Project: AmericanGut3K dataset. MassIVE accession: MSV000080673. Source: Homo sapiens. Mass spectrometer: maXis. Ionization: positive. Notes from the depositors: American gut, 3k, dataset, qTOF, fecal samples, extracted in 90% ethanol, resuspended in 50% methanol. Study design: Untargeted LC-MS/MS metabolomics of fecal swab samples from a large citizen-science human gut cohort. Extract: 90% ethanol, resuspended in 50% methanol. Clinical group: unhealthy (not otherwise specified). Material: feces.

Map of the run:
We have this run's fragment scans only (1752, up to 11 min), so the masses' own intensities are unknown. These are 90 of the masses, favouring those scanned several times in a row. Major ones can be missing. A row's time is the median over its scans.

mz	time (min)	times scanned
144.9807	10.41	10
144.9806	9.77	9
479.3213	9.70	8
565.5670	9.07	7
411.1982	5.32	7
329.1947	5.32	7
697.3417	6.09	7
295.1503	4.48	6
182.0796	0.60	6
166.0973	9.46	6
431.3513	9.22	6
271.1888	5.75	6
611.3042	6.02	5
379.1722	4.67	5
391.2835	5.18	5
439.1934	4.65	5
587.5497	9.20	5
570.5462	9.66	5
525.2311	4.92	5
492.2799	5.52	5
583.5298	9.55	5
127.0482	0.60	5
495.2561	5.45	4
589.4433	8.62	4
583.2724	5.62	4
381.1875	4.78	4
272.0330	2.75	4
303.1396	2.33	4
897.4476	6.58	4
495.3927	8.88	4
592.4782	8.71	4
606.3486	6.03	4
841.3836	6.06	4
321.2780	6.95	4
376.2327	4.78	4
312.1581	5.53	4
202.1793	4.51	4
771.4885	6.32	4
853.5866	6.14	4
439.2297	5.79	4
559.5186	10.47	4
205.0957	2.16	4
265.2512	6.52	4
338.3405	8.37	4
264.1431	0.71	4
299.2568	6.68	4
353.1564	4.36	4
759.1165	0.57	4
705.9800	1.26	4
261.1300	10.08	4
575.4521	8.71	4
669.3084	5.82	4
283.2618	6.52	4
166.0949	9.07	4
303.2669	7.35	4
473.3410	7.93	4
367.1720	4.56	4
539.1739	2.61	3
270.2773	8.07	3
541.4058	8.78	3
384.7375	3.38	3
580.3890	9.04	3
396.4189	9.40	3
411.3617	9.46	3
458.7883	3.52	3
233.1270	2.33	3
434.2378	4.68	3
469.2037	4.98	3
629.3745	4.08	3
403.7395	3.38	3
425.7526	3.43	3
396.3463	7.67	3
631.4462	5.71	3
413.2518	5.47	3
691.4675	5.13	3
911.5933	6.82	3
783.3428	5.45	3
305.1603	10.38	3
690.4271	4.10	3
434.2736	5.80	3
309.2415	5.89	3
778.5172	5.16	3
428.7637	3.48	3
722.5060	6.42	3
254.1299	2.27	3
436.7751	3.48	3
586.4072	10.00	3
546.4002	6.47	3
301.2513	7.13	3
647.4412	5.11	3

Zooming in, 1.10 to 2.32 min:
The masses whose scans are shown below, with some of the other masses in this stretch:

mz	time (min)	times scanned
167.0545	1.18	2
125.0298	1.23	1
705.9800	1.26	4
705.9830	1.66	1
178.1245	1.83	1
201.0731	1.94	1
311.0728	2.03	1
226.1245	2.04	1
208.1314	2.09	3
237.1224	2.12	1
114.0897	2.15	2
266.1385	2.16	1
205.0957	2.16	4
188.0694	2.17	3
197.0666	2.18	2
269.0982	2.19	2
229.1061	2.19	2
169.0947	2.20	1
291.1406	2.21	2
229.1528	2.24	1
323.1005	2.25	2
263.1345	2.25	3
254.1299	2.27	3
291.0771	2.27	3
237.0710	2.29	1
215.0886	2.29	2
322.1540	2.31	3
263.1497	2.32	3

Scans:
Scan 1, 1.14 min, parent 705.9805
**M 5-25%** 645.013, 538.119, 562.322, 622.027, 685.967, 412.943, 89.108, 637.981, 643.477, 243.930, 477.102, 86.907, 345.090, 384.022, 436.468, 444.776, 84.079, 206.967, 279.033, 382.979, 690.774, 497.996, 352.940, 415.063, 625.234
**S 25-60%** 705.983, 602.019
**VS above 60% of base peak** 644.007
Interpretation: Fragments with one fitting formula: 84.079 C5H10N+. No formula scored well. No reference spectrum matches.

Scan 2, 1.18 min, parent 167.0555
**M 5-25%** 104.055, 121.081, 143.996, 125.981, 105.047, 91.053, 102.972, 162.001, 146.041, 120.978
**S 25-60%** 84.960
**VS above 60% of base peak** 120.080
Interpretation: Fragments with one fitting formula: 91.053 C7H7+. No formula scored well. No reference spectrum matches.

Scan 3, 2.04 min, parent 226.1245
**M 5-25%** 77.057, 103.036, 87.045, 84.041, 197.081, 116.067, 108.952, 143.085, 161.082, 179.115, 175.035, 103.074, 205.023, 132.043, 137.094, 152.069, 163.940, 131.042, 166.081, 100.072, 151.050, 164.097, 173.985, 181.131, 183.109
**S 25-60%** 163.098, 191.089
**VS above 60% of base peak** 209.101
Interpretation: No formula scored well. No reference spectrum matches.

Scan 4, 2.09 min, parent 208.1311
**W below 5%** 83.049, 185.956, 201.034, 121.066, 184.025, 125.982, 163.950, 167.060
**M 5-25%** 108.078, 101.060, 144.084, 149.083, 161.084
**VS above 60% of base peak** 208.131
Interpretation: Fragments with one fitting formula: 101.060 C5H9O2+, 83.049 C5H7O+. No formula scored well. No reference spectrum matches.

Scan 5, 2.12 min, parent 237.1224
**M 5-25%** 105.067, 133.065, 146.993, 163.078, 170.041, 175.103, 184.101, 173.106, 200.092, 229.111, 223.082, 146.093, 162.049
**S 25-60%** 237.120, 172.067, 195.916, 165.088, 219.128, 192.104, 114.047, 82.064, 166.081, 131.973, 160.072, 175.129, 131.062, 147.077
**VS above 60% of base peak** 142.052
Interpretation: Tentative composition C12H17N2O3+. This scan alone may not settle the call. Much of the strong signal is not assigned to this ion.

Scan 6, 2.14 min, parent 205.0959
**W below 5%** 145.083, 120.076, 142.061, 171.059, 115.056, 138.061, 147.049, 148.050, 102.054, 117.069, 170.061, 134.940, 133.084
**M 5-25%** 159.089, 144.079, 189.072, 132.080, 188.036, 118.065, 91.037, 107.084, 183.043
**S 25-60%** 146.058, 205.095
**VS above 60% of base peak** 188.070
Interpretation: Composition C11H13N2O2+; not identified further. This scan alone may not settle the call.

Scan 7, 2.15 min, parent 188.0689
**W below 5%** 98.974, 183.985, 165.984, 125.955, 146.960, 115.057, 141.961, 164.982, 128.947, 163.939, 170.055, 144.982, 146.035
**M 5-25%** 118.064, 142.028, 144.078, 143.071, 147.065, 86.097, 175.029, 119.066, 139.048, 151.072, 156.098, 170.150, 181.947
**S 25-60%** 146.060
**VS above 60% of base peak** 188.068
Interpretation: Neutral losses: CO2 to 144.078. Fragments with one fitting formula: 118.064 C8H8N+. No formula scored well. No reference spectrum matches.

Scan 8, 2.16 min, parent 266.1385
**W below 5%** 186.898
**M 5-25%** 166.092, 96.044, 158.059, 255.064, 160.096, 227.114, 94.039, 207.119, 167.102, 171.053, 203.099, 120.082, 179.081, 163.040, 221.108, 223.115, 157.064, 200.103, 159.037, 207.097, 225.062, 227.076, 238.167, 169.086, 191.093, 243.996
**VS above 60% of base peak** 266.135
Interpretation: Composition C14H20NO4+; not identified further. This scan alone may not settle the call.

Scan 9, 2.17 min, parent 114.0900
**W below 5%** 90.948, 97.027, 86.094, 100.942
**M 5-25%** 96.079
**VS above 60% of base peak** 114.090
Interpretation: Ion C6H12NO+, likely [M+H]+ of C6H11NO; structure open.

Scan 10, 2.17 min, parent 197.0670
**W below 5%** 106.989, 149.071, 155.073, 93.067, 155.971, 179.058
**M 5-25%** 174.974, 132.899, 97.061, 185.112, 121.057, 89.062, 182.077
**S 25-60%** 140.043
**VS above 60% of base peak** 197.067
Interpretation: Candidate ion formulas, none certain: C7H9N4O3+ 0.17. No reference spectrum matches.

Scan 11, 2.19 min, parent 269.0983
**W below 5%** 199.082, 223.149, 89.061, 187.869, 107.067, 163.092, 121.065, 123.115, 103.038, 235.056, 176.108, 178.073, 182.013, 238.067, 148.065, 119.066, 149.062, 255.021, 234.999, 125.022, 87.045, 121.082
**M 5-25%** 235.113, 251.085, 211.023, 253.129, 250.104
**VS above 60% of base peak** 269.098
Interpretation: Neutral losses: H2O to 251.085. Fragments with one fitting formula: 123.115 C9H15+, 103.038 C4H7O3+. No formula scored well. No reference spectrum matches.

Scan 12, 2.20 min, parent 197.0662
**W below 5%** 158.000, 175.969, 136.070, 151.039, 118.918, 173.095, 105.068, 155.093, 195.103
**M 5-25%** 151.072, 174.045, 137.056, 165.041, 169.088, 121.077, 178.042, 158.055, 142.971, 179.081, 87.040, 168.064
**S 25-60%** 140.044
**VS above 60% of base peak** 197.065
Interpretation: Composition C7H9N4O3+; not identified further. This scan alone may not settle the call.

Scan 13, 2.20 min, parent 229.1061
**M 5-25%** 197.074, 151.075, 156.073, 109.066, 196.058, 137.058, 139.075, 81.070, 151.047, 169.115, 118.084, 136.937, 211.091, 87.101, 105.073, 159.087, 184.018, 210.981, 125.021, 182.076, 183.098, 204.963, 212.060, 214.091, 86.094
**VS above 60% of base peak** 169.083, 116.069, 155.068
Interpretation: Composition C11H17O5+; not identified further. Confidence 0.92.
Fragment ions:
- 81.070 = C6H9+
- 125.021 = C6H5O3+
- 137.058 = C8H9O2+ loss of C3H8O3
- 139.075 = C8H11O2+ loss of C3H6O3
- 151.075 = C9H11O2+ loss of C2H6O3
- 155.068 = C8H11O3+ loss of C3H6O2
- 169.083 = C9H13O3+ loss of C2H4O2

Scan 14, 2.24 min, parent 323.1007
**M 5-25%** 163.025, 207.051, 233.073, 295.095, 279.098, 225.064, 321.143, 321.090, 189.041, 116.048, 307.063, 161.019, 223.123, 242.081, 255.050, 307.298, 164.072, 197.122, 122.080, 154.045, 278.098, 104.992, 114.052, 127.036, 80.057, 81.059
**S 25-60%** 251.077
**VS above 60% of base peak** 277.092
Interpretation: [M+H]+ of C11H19N2O7P, probably CC(C)(C)c1onc(OCP(=O)(O)O)c1CC(N)C(=O)O. Confidence 0.71.
Fragment ions:
- 116.048 = C8H6N+
- 122.080 = C4H12NO3+
- 161.019 = C2H10O6P+
- 163.025 = C4H8N2O3P+
- 189.041 = C6H10N2O3P+
- 207.051 = C6H12N2O4P+
- 251.077 = C8H16N2O5P+ loss of C3H4O2
- 255.050 = C10H12N2O4P+
- 277.092 = C10H18N2O5P+ loss of CH2O2
Possible structures for C11H19N2O7P [M+H]+ (probability):
- CC(C)(C)c1onc(OCP(=O)(O)O)c1CC(N)C(=O)O 0.71
- none of these 0.29

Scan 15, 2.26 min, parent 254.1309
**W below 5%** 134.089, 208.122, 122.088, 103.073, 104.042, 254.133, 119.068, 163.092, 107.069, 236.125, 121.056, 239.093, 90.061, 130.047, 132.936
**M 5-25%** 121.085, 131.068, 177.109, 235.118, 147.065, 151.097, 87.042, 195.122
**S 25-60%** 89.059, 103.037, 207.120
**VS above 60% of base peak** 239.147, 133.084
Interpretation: Fragments with one fitting formula: 103.037 C4H7O3+. No formula scored well. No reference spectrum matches.

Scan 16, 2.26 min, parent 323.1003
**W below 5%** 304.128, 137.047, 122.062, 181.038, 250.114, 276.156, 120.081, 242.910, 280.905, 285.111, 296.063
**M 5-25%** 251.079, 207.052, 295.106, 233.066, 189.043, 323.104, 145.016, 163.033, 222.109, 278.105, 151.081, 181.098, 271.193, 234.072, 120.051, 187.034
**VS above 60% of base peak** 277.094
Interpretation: Tentative composition C11H20N2O7P+. This scan alone may not settle the call.

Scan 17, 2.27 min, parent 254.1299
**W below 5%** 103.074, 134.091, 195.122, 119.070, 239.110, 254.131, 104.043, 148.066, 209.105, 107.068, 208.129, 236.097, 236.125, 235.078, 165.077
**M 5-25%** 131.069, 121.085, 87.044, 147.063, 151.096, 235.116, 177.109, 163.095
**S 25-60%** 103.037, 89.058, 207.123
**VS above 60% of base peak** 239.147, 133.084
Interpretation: No formula scored well. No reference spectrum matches.

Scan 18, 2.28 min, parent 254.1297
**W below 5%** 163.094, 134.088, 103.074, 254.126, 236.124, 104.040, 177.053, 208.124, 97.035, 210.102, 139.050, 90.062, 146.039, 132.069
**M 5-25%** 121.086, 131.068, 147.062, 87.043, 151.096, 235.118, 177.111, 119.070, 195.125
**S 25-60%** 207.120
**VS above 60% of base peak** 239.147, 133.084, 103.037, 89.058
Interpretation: No formula scored well. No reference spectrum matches.

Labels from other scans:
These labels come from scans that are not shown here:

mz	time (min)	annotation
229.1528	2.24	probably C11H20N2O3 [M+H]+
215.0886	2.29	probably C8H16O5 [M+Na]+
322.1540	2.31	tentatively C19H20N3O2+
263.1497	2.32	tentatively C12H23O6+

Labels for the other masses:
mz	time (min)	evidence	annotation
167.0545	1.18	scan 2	unknown
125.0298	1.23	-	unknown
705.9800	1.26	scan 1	unknown
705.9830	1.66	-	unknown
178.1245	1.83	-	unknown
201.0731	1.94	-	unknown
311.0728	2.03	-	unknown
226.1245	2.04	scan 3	unknown
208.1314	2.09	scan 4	unknown
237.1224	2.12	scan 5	tentatively C12H17N2O3+ (the spectrum may be mixed)
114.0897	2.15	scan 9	probably C6H11NO [M+H]+
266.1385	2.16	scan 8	probably C14H20NO4+
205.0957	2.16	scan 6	probably C11H13N2O2+
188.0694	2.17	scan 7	unknown
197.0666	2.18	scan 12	probably C7H9N4O3+
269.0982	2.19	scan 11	unknown
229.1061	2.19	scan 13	C11H17O5+
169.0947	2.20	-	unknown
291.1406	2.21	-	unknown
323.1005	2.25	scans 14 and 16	likely CC(C)(C)c1onc(OCP(=O)(O)O)c1CC(N)C(=O)O, C11H19N2O7P [M+H]+
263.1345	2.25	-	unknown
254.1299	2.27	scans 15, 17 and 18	unknown
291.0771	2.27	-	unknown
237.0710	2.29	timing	probably [M+2Na-H]+ of the molecule that gives 215.0886 (C8H16O5)

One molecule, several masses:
- At 2.29 min, 2 masses probably come from one molecule, C8H16O5: 215.0886 [M+Na]+ and 237.0710 [M+2Na-H]+.